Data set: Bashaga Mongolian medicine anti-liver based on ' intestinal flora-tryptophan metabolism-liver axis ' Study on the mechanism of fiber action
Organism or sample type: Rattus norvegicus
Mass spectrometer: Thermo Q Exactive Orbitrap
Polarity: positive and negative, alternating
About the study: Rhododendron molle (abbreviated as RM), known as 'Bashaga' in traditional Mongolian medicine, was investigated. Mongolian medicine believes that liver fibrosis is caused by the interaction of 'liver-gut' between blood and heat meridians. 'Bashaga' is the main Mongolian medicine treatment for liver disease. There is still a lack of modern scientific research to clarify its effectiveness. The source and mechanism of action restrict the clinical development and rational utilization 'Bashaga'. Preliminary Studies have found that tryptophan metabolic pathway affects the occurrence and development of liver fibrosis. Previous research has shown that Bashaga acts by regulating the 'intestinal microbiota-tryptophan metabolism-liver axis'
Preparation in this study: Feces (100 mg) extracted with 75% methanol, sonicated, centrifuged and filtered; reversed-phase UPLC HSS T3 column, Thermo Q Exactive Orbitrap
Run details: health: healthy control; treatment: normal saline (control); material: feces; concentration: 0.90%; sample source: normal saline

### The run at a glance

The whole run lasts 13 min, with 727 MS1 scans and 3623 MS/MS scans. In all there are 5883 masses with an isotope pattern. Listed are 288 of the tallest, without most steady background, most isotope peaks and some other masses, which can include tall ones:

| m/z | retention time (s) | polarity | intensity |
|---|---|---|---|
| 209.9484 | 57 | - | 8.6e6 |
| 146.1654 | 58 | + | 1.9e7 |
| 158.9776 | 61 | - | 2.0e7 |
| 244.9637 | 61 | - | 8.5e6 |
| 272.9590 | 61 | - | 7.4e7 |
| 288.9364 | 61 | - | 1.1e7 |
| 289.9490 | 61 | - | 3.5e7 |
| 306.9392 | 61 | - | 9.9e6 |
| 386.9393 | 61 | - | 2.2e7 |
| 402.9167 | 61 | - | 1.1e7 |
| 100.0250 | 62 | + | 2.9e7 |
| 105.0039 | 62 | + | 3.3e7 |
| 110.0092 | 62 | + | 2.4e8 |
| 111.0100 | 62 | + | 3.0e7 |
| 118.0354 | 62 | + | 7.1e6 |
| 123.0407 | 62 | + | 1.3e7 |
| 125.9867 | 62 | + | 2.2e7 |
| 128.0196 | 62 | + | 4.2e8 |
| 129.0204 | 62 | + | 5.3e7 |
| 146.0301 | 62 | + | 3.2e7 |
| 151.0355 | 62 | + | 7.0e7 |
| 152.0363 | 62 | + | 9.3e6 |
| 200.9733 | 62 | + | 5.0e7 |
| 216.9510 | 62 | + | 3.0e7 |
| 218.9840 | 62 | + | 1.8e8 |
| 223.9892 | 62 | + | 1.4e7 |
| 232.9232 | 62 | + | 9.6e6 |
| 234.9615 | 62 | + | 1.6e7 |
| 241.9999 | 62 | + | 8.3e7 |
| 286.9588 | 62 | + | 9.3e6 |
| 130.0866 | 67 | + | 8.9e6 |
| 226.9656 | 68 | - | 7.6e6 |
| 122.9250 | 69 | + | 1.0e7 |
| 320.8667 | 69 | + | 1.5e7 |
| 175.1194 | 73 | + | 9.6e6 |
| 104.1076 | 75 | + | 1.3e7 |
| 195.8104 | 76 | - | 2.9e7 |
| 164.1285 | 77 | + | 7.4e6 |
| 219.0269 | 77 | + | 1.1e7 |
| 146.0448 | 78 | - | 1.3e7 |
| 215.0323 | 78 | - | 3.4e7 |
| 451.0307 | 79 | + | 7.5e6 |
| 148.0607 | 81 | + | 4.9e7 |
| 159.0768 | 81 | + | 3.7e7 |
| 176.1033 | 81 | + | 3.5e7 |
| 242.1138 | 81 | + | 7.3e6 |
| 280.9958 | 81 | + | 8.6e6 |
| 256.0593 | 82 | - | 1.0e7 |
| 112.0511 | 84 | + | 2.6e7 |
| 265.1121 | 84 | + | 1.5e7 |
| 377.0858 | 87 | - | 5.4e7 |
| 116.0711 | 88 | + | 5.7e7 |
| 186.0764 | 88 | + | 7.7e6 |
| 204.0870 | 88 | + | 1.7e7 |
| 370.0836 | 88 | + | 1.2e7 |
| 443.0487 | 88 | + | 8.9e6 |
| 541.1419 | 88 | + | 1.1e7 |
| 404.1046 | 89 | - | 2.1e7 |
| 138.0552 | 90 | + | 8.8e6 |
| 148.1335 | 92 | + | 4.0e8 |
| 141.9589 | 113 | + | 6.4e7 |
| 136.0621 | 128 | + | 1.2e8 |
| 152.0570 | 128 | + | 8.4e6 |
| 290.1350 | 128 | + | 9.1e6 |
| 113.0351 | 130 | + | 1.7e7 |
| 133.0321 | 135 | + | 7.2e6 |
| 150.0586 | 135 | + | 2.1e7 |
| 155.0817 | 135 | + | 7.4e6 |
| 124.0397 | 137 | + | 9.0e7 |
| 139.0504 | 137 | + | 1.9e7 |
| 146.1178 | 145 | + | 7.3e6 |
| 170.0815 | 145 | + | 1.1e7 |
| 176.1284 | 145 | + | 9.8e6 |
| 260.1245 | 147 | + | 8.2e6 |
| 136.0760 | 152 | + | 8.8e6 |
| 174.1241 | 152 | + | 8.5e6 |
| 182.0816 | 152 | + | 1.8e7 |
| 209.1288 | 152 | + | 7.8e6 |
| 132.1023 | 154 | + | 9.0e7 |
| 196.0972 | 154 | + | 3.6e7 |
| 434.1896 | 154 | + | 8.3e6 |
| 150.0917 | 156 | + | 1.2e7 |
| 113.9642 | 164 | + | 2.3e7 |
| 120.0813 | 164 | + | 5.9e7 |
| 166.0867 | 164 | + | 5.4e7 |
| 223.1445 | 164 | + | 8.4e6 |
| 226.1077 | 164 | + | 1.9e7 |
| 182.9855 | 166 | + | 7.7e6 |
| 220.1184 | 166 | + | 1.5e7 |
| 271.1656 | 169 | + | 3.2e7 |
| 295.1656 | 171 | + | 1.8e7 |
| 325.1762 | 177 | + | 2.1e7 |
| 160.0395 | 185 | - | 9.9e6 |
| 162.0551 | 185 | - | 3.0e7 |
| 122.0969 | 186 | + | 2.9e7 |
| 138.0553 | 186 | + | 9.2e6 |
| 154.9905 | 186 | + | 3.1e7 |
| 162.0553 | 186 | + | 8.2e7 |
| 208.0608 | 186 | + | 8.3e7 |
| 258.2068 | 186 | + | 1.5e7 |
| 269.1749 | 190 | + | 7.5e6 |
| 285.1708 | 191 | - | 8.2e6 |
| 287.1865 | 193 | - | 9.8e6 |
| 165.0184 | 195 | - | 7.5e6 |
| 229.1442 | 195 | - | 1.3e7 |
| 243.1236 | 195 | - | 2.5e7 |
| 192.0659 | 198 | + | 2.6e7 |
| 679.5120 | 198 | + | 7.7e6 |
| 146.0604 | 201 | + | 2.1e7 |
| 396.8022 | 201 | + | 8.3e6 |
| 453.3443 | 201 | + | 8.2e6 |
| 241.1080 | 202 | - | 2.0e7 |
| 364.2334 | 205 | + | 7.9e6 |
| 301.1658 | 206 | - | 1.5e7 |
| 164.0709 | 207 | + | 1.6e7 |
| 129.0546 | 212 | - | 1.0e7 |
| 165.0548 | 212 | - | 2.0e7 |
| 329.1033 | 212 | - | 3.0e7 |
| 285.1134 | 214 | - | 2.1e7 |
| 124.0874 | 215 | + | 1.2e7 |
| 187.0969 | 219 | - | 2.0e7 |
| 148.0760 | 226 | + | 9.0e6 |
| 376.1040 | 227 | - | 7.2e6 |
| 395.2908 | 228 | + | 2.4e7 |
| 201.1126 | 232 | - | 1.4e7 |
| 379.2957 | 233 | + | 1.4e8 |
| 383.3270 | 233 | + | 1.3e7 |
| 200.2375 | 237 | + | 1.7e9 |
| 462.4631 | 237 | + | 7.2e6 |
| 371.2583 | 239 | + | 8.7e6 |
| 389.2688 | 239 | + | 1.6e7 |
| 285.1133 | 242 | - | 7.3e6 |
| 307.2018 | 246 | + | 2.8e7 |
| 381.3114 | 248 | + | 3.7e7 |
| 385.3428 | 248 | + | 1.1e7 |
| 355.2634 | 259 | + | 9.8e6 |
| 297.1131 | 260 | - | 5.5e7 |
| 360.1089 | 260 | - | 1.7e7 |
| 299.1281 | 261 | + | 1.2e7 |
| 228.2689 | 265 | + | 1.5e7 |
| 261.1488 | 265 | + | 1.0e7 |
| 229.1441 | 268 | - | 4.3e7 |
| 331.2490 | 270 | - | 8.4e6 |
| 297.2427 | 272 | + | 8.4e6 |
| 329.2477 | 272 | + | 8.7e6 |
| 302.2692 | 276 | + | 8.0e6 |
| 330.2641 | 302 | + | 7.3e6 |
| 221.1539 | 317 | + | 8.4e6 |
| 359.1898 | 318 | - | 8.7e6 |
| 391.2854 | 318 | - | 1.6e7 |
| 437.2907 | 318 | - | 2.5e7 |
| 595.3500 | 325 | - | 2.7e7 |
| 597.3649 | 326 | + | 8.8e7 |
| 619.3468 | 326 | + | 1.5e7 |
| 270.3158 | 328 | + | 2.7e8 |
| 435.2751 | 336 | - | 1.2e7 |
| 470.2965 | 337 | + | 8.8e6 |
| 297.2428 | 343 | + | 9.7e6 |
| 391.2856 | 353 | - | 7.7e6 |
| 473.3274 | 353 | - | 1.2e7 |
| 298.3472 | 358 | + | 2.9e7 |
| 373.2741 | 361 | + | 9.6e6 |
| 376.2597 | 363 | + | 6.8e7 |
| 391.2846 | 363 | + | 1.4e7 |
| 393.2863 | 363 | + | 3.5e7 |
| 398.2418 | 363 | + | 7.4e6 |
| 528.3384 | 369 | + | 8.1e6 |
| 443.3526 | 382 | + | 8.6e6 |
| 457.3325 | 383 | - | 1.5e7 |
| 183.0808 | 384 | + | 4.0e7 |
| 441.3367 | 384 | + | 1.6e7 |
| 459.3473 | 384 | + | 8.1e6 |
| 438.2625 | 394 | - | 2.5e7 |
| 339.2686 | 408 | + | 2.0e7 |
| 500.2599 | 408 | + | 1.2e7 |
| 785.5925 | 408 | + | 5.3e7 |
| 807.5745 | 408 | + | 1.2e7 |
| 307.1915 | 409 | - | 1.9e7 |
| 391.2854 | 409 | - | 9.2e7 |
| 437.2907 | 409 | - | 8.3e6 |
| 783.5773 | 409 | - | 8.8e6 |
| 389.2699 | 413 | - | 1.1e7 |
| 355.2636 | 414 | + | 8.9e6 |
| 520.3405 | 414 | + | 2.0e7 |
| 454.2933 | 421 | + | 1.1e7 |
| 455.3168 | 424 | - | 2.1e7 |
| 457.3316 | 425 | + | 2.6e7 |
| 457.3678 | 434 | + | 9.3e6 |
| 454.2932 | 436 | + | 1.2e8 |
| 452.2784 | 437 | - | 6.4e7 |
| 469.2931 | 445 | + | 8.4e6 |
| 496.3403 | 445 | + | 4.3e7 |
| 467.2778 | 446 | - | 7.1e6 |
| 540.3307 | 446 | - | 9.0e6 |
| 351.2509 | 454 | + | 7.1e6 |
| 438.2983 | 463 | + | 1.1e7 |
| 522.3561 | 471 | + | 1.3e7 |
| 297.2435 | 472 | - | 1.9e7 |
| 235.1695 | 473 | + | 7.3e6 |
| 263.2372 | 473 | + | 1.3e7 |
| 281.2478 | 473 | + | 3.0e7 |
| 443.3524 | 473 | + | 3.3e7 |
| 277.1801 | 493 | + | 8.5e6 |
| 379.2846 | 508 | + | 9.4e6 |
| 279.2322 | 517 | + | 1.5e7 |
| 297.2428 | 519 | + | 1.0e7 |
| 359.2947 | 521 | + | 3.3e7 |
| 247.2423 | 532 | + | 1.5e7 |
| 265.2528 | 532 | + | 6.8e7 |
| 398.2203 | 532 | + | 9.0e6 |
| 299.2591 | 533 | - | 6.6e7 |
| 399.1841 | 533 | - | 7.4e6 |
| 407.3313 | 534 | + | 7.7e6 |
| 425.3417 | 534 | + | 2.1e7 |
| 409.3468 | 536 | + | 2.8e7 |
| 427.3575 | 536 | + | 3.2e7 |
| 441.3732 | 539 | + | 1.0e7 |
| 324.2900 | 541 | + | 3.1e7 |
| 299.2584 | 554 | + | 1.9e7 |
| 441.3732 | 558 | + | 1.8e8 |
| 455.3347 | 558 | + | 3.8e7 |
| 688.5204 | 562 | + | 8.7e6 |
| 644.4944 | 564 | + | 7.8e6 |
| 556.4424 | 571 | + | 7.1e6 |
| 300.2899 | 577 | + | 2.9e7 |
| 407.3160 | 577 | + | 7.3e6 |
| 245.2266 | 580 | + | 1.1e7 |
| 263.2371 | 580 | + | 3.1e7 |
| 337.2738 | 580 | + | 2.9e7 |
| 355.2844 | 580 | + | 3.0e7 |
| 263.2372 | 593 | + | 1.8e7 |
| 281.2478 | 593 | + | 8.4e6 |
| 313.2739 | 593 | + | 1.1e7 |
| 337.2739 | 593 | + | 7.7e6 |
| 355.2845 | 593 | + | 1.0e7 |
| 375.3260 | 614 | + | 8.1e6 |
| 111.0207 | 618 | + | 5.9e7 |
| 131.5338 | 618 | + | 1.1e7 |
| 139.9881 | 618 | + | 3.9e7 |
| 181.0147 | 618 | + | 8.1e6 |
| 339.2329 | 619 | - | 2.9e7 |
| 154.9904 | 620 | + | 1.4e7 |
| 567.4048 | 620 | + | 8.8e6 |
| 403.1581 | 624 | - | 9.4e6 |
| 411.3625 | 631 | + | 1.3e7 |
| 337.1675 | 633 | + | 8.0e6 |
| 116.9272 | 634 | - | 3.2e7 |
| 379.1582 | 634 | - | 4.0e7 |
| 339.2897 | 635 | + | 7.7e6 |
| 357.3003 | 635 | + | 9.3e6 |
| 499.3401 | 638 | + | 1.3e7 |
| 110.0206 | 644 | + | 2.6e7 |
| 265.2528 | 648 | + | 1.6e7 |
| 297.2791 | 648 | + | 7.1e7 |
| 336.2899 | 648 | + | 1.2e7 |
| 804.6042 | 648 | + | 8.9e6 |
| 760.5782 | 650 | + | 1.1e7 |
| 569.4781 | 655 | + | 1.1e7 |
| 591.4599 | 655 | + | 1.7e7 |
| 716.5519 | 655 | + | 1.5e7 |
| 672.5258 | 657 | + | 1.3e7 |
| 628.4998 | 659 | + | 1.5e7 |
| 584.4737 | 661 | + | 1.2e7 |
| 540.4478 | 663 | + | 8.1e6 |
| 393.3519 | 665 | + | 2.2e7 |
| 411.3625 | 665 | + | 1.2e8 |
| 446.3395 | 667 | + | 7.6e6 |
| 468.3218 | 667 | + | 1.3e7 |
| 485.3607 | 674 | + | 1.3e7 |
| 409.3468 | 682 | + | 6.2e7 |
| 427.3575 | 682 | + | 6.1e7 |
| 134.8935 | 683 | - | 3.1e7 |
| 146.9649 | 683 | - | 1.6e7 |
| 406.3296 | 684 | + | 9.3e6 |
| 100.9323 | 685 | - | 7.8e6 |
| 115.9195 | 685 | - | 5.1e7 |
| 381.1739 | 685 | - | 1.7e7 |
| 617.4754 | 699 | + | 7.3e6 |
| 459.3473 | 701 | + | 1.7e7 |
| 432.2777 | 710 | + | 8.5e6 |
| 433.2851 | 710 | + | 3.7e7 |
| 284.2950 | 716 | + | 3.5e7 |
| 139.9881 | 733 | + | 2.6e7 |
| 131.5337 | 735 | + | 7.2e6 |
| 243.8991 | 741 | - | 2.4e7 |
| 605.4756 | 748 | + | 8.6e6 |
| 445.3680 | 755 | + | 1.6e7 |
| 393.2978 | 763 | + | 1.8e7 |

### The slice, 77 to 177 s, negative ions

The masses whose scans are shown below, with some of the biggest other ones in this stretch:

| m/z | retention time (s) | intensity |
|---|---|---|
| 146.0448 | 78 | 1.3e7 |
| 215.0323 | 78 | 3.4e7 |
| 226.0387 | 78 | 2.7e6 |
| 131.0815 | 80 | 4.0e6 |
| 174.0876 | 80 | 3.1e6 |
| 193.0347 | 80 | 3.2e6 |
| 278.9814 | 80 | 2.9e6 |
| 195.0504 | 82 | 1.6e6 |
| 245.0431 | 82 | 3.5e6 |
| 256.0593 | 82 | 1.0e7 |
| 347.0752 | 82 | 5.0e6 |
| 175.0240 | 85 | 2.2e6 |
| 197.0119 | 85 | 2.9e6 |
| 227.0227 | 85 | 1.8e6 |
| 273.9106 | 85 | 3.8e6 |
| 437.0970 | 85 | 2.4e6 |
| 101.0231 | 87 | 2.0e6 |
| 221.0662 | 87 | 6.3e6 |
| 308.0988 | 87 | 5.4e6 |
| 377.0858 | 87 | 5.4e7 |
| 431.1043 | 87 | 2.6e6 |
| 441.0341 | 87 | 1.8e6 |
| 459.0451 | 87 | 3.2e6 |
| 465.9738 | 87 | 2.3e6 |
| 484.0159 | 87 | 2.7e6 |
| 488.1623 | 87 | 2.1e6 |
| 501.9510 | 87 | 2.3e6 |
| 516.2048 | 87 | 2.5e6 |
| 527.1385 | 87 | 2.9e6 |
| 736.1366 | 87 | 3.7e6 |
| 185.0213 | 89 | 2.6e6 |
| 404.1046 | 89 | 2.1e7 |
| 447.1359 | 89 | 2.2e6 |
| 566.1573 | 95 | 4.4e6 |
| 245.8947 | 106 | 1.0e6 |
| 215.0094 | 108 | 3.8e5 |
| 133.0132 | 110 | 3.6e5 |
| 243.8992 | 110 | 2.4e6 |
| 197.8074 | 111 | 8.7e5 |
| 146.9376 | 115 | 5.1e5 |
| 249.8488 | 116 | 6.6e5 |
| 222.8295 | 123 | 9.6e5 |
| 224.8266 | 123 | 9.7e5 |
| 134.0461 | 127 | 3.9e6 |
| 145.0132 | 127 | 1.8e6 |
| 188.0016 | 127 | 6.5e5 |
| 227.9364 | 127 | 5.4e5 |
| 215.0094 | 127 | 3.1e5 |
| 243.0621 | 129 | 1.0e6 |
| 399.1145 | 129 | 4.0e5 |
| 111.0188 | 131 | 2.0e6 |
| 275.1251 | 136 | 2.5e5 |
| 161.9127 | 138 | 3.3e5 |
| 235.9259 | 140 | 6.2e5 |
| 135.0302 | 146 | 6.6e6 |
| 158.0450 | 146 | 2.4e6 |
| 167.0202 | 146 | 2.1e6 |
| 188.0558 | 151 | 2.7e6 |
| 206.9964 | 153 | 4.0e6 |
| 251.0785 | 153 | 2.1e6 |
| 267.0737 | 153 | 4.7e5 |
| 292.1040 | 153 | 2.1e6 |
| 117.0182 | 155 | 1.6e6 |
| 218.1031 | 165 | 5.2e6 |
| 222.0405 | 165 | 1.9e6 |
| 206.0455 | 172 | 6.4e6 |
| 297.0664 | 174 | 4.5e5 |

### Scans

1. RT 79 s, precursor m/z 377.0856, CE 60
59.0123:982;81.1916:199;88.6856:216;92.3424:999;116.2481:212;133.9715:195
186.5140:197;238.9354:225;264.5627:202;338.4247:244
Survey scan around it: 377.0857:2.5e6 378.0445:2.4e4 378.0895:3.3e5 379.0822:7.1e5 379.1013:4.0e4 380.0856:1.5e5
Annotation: Ion formula probably C11H22O12P-. This scan alone may not settle the call. Much of the strong signal is not assigned to this ion.

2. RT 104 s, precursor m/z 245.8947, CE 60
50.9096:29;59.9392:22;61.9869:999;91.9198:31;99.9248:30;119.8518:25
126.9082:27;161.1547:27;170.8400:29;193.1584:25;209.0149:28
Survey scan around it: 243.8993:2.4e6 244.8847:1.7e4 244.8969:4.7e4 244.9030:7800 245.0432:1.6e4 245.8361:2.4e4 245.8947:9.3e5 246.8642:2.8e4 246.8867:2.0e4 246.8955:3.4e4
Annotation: Likely inorganic or metal-containing ion. This scan alone may not settle the call. (p = 0.78)

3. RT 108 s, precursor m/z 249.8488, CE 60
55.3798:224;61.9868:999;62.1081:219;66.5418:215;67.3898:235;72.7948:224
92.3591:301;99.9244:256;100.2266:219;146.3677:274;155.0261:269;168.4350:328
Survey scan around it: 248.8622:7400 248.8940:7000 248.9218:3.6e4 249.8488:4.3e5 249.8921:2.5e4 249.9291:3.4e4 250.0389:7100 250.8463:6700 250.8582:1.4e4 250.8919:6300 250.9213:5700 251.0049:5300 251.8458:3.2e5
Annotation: Likely inorganic or metal-containing ion. This scan alone may not settle the call. (p = 0.78)

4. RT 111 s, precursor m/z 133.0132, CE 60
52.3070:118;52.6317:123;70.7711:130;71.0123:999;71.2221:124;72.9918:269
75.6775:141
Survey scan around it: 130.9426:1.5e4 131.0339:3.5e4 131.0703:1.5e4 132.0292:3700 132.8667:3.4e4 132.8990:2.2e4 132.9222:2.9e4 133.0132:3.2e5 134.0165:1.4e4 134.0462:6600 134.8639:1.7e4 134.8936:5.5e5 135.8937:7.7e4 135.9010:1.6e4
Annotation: Ion formula probably C4H5O5-. Much of the strong signal is not assigned to this ion.

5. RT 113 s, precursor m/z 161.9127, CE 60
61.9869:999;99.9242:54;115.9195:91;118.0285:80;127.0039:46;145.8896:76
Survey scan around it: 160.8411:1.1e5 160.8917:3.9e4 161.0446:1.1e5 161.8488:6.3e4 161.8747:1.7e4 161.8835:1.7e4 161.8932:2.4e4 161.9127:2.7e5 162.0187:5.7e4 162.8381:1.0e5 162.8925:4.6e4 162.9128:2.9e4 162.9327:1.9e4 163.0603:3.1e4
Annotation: Likely inorganic or metal-containing ion. (p = 0.80)

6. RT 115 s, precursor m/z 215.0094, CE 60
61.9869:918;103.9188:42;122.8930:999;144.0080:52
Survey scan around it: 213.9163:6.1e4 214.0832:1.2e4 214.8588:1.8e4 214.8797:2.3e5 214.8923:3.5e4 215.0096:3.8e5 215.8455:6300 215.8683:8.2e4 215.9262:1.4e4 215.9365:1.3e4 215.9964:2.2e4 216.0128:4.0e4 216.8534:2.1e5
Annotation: Likely inorganic or metal-containing ion. (p = 0.80)

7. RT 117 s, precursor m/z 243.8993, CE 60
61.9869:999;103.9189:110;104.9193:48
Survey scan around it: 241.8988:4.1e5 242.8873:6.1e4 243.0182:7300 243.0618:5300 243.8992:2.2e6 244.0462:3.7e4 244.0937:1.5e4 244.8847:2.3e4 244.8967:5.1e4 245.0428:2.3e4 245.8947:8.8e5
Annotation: Likely inorganic or metal-containing ion. This scan alone may not settle the call. (p = 0.78)

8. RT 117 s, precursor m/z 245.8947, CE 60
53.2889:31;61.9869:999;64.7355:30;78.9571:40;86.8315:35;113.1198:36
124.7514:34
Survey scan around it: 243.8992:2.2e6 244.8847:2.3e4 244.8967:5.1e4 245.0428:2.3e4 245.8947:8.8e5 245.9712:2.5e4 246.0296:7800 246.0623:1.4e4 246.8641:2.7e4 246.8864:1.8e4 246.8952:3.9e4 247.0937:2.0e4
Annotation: Likely inorganic or metal-containing ion. This scan alone may not settle the call. (p = 0.78)

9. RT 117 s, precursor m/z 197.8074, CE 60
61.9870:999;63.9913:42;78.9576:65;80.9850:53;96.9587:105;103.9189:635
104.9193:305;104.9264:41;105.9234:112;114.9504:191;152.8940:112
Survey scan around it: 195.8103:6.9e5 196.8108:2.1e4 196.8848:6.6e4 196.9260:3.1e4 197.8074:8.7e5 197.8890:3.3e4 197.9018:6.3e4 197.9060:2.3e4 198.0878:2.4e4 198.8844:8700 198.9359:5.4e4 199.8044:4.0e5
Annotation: Likely inorganic or metal-containing ion. (p = 0.80)

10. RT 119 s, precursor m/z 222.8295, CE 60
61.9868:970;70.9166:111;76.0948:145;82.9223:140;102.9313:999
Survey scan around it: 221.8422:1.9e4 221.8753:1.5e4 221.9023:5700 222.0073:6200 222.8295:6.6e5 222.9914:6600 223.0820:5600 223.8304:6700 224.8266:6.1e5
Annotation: Likely inorganic or metal-containing ion. This scan alone may not settle the call. (p = 0.78)

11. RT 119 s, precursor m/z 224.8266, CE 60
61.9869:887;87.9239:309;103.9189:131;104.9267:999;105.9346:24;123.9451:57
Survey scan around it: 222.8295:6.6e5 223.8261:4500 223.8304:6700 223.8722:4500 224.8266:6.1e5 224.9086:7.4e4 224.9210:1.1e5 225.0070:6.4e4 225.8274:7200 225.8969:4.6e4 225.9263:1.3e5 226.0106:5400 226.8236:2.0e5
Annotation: Likely inorganic or metal-containing ion. (p = 0.80)

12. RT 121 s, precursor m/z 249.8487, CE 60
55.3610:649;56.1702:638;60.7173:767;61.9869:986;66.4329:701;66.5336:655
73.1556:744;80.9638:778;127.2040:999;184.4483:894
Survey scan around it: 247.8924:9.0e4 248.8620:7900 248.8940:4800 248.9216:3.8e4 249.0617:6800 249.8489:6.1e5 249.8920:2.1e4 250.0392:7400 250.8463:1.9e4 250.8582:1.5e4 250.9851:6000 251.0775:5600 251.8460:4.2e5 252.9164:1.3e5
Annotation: Likely inorganic or metal-containing ion. This scan alone may not settle the call. (p = 0.78)

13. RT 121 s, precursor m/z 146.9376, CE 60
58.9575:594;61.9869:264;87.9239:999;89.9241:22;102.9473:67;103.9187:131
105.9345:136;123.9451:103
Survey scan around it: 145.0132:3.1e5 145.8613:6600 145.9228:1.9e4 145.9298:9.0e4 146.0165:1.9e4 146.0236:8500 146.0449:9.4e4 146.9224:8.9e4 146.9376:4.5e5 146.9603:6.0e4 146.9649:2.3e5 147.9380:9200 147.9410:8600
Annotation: Likely inorganic or metal-containing ion. (p = 0.80)

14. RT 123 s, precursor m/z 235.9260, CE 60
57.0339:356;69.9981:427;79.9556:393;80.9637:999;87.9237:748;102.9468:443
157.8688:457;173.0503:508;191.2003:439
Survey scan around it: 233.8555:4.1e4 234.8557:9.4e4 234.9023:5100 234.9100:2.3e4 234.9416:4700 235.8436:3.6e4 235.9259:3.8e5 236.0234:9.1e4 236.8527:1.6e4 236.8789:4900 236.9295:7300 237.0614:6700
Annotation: Likely inorganic or metal-containing ion. (p = 0.80)

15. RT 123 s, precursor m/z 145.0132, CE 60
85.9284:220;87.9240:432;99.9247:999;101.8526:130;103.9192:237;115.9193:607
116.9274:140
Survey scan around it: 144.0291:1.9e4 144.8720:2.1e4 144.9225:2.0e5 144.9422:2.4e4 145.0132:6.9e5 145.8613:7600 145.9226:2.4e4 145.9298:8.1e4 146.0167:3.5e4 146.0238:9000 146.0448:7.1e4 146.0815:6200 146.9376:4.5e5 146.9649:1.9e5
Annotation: Likely inorganic or metal-containing ion. (p = 0.80)

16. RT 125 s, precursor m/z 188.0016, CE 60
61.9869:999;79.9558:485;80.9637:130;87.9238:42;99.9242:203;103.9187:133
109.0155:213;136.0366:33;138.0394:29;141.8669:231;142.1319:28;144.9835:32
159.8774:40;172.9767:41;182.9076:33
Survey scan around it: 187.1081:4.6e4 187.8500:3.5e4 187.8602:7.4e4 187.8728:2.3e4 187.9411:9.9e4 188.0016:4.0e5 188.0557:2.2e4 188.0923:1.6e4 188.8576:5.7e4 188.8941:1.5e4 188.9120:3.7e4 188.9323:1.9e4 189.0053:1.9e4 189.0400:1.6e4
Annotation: Likely inorganic or metal-containing ion. (p = 0.80)

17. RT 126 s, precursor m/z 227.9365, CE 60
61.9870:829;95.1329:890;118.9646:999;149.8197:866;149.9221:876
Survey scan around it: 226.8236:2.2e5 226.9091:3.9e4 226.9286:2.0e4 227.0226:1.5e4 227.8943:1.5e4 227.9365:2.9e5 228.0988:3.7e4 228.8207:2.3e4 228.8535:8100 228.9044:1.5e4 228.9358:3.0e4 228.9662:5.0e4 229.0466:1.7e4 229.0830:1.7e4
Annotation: Likely inorganic or metal-containing ion. (p = 0.65)

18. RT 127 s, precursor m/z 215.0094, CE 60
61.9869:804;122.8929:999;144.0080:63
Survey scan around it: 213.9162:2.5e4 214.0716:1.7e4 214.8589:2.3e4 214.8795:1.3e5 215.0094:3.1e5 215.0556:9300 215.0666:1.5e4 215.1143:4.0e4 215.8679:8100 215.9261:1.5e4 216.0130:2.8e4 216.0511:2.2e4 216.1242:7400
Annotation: Likely inorganic or metal-containing ion. (p = 0.80)

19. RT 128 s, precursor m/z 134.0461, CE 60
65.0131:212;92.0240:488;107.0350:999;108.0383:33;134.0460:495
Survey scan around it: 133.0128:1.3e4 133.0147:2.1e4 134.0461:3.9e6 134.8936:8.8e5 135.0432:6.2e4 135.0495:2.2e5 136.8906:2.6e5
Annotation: Ion formula probably C4H8NO4-. This scan alone may not settle the call. (p = 0.88).
Assigned peaks: m/z 134.0460 precursor | m/z 107.0350 C3H7O4- loss of HCN

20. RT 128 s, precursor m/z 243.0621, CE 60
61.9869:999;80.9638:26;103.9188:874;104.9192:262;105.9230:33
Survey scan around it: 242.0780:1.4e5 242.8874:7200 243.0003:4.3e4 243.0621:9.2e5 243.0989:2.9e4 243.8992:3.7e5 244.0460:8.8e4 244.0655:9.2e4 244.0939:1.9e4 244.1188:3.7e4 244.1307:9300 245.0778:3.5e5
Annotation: Likely inorganic or metal-containing ion. (p = 0.80)

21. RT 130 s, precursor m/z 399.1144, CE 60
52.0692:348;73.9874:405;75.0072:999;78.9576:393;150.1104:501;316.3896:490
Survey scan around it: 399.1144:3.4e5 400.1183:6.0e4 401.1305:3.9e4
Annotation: Composition C14H23O13-; not identified further. This scan alone may not settle the call. Much of the strong signal is not assigned to this ion.

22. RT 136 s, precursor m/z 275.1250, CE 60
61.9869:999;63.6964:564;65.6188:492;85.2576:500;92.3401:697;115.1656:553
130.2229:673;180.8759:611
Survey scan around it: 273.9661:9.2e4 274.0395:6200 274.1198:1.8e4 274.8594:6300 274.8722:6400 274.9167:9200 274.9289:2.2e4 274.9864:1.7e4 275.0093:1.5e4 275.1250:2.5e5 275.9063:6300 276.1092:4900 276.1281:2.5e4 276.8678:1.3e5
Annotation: Ion formula probably C11H19N2O6-. This scan alone may not settle the call. Much of the strong signal is not assigned to this ion.

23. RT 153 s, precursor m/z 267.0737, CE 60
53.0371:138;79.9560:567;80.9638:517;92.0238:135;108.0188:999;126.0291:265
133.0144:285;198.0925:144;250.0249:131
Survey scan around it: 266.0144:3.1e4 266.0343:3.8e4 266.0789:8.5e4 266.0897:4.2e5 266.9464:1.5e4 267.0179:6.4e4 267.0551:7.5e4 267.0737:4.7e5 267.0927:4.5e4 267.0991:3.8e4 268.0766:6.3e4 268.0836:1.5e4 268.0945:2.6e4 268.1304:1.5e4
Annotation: Ion C10H11N4O5-, likely [M-H]- of C10H12N4O5; structure open. (p = 0.95).
Structure candidates for C10H12N4O5 [M-H]-, most likely first: O=c1[nH]c(=O)c2ncn(C3CC(O)C(CO)O3)c2[nH]1 (0.07) | xanthosine, O=c1nc(O)c2c(ncn2C2CC(O)C(CO)O2)[nH]1 (0.04) | O=c1[nH]c(=O)n2c3c1ncn3C(CO)OC(CO)C2 (0.03) | not listed (0.86)
Assigned peaks: m/z 133.0144 C4H5O5-

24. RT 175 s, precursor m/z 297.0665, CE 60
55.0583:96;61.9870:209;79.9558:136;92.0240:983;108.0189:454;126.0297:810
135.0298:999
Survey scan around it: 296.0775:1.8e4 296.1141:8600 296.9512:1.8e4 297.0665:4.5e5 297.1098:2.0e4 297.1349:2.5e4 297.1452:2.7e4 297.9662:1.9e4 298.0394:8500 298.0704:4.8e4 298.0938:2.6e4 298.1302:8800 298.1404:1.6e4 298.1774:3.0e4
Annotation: Composition C11H13N4O4S-; not identified further. (p = 0.97)

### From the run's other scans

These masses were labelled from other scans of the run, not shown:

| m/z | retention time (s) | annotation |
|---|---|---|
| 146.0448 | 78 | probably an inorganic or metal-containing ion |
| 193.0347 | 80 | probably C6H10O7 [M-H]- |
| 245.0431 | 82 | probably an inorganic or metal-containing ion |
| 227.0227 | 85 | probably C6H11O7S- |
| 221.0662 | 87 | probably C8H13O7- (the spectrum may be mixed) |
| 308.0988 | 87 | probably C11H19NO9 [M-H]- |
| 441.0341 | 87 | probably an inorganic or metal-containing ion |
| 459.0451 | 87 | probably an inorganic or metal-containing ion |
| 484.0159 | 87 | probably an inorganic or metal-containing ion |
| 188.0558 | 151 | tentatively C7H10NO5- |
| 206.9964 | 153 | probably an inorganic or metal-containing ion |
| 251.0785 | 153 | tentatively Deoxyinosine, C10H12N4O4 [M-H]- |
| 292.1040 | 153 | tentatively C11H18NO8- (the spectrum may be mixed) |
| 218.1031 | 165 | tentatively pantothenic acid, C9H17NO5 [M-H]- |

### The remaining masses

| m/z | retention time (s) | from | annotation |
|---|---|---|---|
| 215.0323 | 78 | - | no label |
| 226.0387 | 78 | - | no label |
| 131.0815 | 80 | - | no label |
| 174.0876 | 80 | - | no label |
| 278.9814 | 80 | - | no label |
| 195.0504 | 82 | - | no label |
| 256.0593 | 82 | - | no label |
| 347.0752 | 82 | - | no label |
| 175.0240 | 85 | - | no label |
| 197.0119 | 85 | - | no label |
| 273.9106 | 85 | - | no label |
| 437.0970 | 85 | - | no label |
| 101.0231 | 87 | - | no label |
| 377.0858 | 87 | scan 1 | tentatively C11H22O12P- (the spectrum may be mixed) |
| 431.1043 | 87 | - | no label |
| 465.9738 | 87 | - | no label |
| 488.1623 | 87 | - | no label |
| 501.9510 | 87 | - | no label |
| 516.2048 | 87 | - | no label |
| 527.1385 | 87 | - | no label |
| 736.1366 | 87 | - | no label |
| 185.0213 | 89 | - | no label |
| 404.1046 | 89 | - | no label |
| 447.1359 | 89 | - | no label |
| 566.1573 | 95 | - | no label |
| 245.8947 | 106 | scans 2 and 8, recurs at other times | probably an inorganic or metal-containing ion (perhaps background, or a peak's tail) |
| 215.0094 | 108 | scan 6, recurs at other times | probably an inorganic or metal-containing ion (perhaps background, or a peak's tail) |
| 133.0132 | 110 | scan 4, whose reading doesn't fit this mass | no label |
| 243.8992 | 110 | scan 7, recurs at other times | probably an inorganic or metal-containing ion (perhaps background, or a peak's tail) |
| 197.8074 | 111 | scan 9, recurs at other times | probably an inorganic or metal-containing ion (perhaps background, or a peak's tail) |
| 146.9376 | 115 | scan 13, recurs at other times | probably an inorganic or metal-containing ion (perhaps background, or a peak's tail) |
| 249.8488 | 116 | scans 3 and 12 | probably an inorganic or metal-containing ion |
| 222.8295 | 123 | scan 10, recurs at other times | probably an inorganic or metal-containing ion (perhaps background, or a peak's tail) |
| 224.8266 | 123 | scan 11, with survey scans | probably an isotope peak of 222.8295 |
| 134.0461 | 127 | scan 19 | tentatively C4H8NO4- |
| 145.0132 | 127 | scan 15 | probably an inorganic or metal-containing ion |
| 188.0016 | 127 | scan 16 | probably an inorganic or metal-containing ion |
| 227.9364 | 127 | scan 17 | probably an inorganic or metal-containing ion |
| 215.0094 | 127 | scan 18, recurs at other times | probably an inorganic or metal-containing ion (perhaps background, or a peak's tail) |
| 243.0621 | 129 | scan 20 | probably an inorganic or metal-containing ion |
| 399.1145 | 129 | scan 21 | probably C14H23O13- (the spectrum may be mixed) |
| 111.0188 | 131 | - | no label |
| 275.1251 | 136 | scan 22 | tentatively C11H19N2O6- (the spectrum may be mixed) |
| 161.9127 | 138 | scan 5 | probably an inorganic or metal-containing ion |
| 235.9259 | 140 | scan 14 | probably an inorganic or metal-containing ion |
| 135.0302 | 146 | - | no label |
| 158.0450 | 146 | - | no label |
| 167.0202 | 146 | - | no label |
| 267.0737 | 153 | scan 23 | probably C10H12N4O5 [M-H]- |
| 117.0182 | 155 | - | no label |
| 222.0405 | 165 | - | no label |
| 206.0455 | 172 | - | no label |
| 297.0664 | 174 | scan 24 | C11H13N4O4S- |